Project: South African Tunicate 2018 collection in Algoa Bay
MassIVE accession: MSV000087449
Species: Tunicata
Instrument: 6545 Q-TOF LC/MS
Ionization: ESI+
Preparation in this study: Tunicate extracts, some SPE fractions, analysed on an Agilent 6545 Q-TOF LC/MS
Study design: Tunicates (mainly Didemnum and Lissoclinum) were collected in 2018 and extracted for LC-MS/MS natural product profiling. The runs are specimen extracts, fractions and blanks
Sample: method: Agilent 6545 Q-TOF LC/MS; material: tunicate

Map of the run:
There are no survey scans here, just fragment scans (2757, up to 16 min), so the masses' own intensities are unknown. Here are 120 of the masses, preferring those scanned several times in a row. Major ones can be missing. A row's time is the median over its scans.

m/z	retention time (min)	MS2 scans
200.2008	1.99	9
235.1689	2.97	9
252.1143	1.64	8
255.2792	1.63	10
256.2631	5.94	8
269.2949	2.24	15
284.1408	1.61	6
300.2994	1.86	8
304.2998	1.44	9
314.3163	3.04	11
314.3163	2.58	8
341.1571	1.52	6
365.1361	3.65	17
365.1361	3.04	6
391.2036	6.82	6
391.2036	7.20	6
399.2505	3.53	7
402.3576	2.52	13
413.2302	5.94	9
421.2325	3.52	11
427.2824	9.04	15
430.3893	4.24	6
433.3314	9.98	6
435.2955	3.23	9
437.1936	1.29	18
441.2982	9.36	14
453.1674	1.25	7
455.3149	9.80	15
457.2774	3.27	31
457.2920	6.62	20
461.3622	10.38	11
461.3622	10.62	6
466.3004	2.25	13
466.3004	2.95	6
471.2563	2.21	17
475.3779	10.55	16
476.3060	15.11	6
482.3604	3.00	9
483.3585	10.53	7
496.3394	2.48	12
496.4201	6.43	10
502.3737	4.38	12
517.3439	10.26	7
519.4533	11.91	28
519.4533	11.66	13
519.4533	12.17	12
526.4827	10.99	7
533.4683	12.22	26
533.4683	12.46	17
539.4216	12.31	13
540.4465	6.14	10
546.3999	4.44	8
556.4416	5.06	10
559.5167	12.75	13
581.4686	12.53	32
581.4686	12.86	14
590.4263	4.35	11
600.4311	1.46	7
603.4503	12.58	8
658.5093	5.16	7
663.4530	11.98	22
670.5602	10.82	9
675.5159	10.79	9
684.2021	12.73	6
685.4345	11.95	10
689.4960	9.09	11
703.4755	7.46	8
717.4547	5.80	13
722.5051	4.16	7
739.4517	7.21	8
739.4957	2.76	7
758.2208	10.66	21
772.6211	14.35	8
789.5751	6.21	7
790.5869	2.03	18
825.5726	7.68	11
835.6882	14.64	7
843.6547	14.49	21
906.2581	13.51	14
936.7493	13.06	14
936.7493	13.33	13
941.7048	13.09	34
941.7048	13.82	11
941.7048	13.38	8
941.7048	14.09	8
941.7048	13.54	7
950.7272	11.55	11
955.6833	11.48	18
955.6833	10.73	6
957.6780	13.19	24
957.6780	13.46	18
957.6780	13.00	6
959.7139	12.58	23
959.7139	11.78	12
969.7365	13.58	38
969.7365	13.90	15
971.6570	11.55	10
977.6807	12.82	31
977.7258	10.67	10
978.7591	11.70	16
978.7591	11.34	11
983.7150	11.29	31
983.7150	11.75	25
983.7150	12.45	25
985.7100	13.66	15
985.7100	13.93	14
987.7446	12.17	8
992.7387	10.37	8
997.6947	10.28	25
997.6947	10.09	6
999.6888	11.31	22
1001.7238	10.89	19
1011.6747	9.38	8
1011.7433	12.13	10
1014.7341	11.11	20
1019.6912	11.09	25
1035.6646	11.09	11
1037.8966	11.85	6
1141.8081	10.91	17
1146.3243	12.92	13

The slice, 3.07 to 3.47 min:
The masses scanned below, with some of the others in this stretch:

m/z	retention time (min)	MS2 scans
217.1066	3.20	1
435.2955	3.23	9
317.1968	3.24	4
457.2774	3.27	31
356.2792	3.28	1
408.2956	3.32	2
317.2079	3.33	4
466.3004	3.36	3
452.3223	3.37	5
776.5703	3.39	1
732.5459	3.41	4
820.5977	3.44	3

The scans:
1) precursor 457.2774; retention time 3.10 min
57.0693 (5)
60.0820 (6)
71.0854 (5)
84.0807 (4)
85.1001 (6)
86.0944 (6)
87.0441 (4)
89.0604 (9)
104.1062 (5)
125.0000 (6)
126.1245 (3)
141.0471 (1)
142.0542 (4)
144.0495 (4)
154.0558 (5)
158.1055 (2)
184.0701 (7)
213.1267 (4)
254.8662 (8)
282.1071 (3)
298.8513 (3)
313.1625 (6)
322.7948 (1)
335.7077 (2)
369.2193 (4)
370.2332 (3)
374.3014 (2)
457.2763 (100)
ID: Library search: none. No formula scored well. Fragments with one fitting formula: 104.1062 C5H14NO+, 89.0604 C4H9O2+, 87.0441 C4H7O2+, 84.0807 C5H10N+, 71.0854 C5H11+, 57.0693 C4H9+. Possible markers: 104.1062 (choline), 89.0604 (polyethylene glycol unit), 84.0807 (lysine or pipecolate immonium).

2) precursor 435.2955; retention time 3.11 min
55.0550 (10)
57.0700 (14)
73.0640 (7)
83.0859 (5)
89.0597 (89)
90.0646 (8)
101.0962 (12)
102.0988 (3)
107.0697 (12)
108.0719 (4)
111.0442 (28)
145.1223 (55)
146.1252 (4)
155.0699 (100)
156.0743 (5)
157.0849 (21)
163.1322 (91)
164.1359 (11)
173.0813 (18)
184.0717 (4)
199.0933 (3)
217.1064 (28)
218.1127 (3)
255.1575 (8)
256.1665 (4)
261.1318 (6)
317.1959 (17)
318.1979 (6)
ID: Bis[2-(2-butoxyethoxy)ethyl] hexandioate, C22H42O8, [M+H]+, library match (level 2). SMILES CCCCOCCOCCOC(=O)CCCCC(=O)OCCOCCOCCCC.
Annotated peaks:
  55.0550 C4H7+
  57.0700 C4H9+
  73.0640 C4H9O+
  83.0859 C6H11+
  89.0597 C4H9O2+
  101.0962 C6H13O+
  107.0697 C4H11O3+
  111.0442 C6H7O2+
  145.1223 C8H17O2+
  155.0699 C8H11O3+
  157.0849 C8H13O3+
  163.1322 C8H19O3+
  173.0813 C8H13O4+
  217.1064 C10H17O5+
  261.1318 C12H21O6+
  317.1959 C16H29O6+

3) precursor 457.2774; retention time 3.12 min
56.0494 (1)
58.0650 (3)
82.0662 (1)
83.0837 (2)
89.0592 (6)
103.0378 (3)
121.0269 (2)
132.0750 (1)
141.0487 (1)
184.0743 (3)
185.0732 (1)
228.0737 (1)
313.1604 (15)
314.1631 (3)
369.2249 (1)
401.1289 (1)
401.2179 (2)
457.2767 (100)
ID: Comes out with scan 2, and together they fit one molecule, C22H42O8, as [M+H]+ there and [M+Na]+ here. [M+Na]+ of C22H42O8, probably Bis[2-(2-butoxyethoxy)ethyl] hexandioate, CCCCOCCOCCOC(=O)CCCCC(=O)OCCOCCOCCCC. A better scan would help confirm this. (p = 0.76).
Structure candidates for C22H42O8 [M+Na]+, most likely first:
  76% Bis[2-(2-butoxyethoxy)ethyl] hexandioate, CCCCOCCOCCOC(=O)CCCCC(=O)OCCOCCOCCCC
  24% not listed
Annotated peaks:
  89.0592 C4H9O2+
  121.0269 C5H6NaO2+
  313.1604 C14H26NaO6+
  457.2767 C22H42NaO8+ precursor

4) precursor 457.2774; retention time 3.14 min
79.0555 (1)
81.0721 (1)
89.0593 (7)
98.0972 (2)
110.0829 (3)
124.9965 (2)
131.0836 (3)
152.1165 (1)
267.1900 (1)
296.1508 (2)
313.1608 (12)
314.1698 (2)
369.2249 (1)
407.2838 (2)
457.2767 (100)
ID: Comes out with scan 2, and together they fit one molecule, C22H42O8, as [M+H]+ there and [M+Na]+ here. [M+Na]+ of C22H42O8, probably Bis[2-(2-butoxyethoxy)ethyl] hexandioate, CCCCOCCOCCOC(=O)CCCCC(=O)OCCOCCOCCCC. (p = 0.79).
Structure candidates for C22H42O8 [M+Na]+, most likely first:
  79% Bis[2-(2-butoxyethoxy)ethyl] hexandioate, CCCCOCCOCCOC(=O)CCCCC(=O)OCCOCCOCCCC
  21% not listed
Annotated peaks:
  89.0593 C4H9O2+
  313.1608 C14H26NaO6+
  457.2767 C22H42NaO8+ precursor

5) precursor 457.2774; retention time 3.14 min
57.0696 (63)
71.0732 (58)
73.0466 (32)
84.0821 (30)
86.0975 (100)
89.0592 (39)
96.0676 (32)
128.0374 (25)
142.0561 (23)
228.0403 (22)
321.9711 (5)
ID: Comes out with scan 2, and the two masses fit one molecule, C22H42O8, as [M+H]+ there and [M+Na]+ here. Without that clue: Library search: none. No formula scored well. Fragments with one fitting formula: 89.0592 C4H9O2+, 57.0696 C4H9+. Possible markers: 89.0592 (polyethylene glycol unit).

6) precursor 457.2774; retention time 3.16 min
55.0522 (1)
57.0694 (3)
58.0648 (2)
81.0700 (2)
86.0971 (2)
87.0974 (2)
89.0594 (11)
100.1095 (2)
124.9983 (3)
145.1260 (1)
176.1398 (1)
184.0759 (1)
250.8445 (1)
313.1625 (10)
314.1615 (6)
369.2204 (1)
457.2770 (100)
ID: Appears at about the same time as scan 2, and together they fit one molecule, C22H42O8, as [M+H]+ there and [M+Na]+ here. Without that clue: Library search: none. No formula scored well. Fragments with one fitting formula: 89.0594 C4H9O2+, 86.0971 C5H12N+, 81.0700 C6H9+, 58.0648 C3H8N+, 57.0694 C4H9+. Possible markers: 89.0594 (polyethylene glycol unit).

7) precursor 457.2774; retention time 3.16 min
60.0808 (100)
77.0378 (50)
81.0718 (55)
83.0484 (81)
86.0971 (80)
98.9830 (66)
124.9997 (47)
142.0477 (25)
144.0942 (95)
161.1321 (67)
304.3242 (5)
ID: Comes out with scan 2, and the two masses fit one molecule, C22H42O8, as [M+H]+ there and [M+Na]+ here. Going by this scan only: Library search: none. No formula scored well. Fragments with one fitting formula: 161.1321 C12H17+, 86.0971 C5H12N+, 77.0378 C6H5+, 60.0808 C3H10N+. Possible markers: 86.0971 (leucine or isoleucine immonium).

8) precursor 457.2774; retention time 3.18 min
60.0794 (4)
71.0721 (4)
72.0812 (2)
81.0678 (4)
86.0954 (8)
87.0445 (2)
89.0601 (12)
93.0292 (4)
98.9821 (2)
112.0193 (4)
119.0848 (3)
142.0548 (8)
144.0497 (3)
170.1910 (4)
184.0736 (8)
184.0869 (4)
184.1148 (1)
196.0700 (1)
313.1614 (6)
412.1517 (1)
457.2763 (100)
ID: Elutes with scan 2, and the two masses fit one molecule, C22H42O8, as [M+H]+ there and [M+Na]+ here. Without that clue: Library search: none. No formula scored well. Fragments with one fitting formula: 170.1910 C11H24N+, 119.0848 C9H11+, 89.0601 C4H9O2+, 87.0445 C4H7O2+, 72.0812 C4H10N+. Possible markers: 89.0601 (polyethylene glycol unit).

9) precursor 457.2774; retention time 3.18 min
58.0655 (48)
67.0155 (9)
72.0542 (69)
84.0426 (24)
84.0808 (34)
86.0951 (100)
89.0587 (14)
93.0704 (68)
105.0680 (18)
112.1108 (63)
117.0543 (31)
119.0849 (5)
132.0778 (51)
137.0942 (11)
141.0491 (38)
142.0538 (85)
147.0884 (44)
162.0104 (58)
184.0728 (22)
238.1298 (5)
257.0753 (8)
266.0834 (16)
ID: Elutes with scan 2, and together they fit one molecule, C22H42O8, as [M+H]+ there and [M+Na]+ here. From this scan alone: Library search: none. No formula scored well. Fragments with one fitting formula: 117.0543 C5H9O3+, 93.0704 C7H9+, 84.0808 C5H10N+, 58.0655 C3H8N+. Possible markers: 84.0808 (lysine or pipecolate immonium).

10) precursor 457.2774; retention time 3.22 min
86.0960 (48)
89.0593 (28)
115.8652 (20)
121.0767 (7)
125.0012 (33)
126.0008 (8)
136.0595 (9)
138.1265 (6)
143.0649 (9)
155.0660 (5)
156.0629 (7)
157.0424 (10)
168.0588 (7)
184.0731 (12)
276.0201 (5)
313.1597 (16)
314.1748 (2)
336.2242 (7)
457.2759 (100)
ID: Comes out with scan 2, and the two masses fit one molecule, C22H42O8, as [M+H]+ there and [M+Na]+ here. Going by this scan only: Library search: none. No formula scored well. Fragments with one fitting formula: 89.0593 C4H9O2+, 86.0960 C5H12N+. Possible markers: 89.0593 (polyethylene glycol unit).

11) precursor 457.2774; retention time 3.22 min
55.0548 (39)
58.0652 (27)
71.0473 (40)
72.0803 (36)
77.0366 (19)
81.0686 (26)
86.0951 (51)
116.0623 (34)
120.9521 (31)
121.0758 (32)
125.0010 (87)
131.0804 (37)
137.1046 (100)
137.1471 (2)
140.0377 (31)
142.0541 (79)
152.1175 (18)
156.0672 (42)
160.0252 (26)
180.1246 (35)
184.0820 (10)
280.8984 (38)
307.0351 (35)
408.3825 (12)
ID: Comes out with scan 2, and together they fit one molecule, C22H42O8, as [M+H]+ there and [M+Na]+ here. Going by this scan only: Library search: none. No formula scored well. Fragments with one fitting formula: 152.1175 C8H14N3+, 121.0758 C7H9N2+, 72.0803 C4H10N+, 58.0652 C3H8N+, 55.0548 C4H7+.

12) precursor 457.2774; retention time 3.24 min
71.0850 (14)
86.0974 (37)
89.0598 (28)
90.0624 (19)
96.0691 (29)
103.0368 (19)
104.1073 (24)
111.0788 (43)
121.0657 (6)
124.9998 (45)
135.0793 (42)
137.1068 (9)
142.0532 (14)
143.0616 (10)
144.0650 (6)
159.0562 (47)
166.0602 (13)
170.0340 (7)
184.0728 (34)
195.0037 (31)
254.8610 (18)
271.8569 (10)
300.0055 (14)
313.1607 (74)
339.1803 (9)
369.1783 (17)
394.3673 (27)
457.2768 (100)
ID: Comes out with scan 2, and together they fit one molecule, C22H42O8, as [M+H]+ there and [M+Na]+ here. Without that clue: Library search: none. No formula scored well. Fragments with one fitting formula: 144.0650 C6H10NO3+, 137.1068 C8H13N2+, 104.1073 C5H14NO+, 89.0598 C4H9O2+, 71.0850 C5H11+. Possible markers: 104.1073 (choline), 89.0598 (polyethylene glycol unit).

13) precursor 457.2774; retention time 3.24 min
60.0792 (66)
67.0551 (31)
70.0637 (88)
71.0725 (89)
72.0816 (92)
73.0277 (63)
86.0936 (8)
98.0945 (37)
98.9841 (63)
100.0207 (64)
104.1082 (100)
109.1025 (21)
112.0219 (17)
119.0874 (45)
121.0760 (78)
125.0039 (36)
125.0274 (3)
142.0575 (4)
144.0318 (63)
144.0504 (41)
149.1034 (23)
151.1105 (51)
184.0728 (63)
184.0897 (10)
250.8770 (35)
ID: Elutes with scan 2, and the two masses fit one molecule, C22H42O8, as [M+H]+ there and [M+Na]+ here. Going by this scan only: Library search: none. No formula scored well. Fragments with one fitting formula: 121.0760 C7H9N2+, 73.0277 C3H5O2+, 72.0816 C4H10N+, 67.0551 C5H7+.

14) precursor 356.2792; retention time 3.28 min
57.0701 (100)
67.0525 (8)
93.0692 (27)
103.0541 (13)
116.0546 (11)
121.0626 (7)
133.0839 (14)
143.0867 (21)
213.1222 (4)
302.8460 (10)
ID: Ion formula C20H38NO4+; adduct and structure open. (p = 0.94).
Structure candidates for C20H34O4 [M+NH4]+, most likely first:
  14% 12-(2-methylprop-2-enoyloxy)dodecyl 2-methylprop-2-enoate, C=C(C)C(=O)OCCCCCCCCCCCCOC(=O)C(=C)C
  9% CC(C)(C)CC(C)(C)c1ccc(OCCOCCOCCO)cc1
  77% not listed
Annotated peaks:
  57.0701 C4H9+
  93.0692 C7H9+
  103.0541 C8H7+

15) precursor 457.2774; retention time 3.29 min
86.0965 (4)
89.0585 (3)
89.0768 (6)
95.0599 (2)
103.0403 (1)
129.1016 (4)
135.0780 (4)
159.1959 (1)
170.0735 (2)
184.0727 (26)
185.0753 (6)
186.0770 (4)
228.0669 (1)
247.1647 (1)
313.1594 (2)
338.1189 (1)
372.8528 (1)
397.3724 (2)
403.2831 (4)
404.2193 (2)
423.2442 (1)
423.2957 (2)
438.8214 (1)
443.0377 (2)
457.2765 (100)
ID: Elutes with scan 2, and together they fit one molecule, C22H42O8, as [M+H]+ there and [M+Na]+ here. Without that clue: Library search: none. No formula scored well. Fragments with one fitting formula: 95.0599 C5H7N2+, 86.0965 C5H12N+.

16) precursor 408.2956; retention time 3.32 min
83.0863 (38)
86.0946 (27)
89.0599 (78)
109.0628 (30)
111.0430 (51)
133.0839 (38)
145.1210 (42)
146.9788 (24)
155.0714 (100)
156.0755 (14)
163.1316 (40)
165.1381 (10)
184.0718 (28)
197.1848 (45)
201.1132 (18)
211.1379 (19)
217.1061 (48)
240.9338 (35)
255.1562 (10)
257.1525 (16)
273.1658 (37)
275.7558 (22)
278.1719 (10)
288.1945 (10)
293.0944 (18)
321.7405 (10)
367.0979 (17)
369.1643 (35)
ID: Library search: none. No formula scored well. Fragments with one fitting formula: 165.1381 C10H17N2+, 89.0599 C4H9O2+, 83.0863 C6H11+. Possible markers: 89.0599 (polyethylene glycol unit).

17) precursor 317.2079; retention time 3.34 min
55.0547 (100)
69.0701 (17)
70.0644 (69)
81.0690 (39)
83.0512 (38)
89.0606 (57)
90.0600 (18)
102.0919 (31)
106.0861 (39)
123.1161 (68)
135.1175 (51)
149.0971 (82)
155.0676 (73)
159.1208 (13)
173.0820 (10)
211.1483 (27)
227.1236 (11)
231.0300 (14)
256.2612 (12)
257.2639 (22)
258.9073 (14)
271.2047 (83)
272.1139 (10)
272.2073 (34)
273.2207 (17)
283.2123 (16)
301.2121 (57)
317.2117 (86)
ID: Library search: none. No formula scored well. Fragments with one fitting formula: 135.1175 C10H15+, 123.1161 C9H15+, 106.0861 C4H12NO2+, 102.0919 C5H12NO+, 81.0690 C6H9+, 70.0644 C4H8N+, 69.0701 C5H9+, 55.0547 C4H7+. Possible markers: 70.0644 (proline immonium).

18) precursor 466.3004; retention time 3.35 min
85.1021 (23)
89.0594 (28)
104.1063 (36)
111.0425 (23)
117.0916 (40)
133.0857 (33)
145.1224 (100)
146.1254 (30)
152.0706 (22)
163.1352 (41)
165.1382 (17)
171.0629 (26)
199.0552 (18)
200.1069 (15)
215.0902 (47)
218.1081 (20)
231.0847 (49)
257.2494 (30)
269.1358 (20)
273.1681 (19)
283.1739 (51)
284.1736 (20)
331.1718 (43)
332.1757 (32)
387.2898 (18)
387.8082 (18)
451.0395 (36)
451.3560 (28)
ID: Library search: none. No formula scored well. Fragments with one fitting formula: 165.1382 C10H17N2+, 152.0706 C8H10NO2+, 145.1224 C8H17O2+, 117.0916 C6H13O2+, 104.1063 C5H14NO+, 89.0594 C4H9O2+. Possible markers: 104.1063 (choline), 89.0594 (polyethylene glycol unit).

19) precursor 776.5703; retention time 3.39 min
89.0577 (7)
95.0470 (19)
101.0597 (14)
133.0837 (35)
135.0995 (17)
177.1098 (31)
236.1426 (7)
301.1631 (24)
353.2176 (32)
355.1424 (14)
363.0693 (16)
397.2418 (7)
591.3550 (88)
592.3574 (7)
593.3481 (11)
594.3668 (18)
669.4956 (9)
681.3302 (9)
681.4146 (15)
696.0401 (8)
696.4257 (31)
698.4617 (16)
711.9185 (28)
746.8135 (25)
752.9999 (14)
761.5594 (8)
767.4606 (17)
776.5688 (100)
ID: Best ion formula, uncertain: C38H82NO14+. A better scan would help confirm this.

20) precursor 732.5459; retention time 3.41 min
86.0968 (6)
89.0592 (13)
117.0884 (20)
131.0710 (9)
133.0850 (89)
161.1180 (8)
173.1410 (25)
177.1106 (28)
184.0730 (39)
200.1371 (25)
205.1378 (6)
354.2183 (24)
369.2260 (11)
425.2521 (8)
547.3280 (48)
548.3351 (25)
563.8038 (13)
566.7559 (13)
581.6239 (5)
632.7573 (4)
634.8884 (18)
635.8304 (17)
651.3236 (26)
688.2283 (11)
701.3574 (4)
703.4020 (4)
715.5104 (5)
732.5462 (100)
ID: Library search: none. No formula scored well. Fragments with one fitting formula: 161.1180 C8H17O3+, 131.0710 C6H11O3+, 89.0592 C4H9O2+, 86.0968 C5H12N+.

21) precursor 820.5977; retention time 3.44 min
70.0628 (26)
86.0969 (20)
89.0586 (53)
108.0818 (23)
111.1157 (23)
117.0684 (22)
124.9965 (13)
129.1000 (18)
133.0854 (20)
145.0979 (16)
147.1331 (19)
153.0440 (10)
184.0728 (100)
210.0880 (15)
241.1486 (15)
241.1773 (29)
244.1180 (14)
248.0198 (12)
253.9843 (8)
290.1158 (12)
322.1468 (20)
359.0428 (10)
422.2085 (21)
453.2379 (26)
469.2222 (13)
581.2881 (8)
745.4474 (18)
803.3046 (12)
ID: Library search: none. No formula scored well. Fragments with one fitting formula: 86.0969 C5H12N+.

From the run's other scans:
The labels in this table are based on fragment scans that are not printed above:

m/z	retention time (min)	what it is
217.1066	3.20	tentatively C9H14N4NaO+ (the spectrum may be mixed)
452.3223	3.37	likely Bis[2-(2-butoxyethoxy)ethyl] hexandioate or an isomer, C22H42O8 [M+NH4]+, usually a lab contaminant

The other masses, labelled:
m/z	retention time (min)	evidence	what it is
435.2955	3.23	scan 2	putatively Bis[2-(2-butoxyethoxy)ethyl] hexandioate, C22H42O8 [M+H]+, usually a lab contaminant
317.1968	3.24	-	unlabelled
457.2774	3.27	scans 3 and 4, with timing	probably [M+Na]+ of the molecule that gives 435.2955 (putatively Bis[2-(2-butoxyethoxy)ethyl] hexandioate), usually a lab contaminant
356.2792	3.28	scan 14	C20H38NO4+
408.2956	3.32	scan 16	unlabelled
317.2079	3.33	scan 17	unlabelled
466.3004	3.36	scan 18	unlabelled
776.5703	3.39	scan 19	tentatively C38H82NO14+
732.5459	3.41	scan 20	unlabelled
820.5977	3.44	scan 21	unlabelled

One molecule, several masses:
- At 3.23 min, 2 masses probably come from one molecule, putatively Bis[2-(2-butoxyethoxy)ethyl] hexandioate (C22H42O8), usually a lab contaminant: 435.2955 [M+H]+ and 457.2774 [M+Na]+.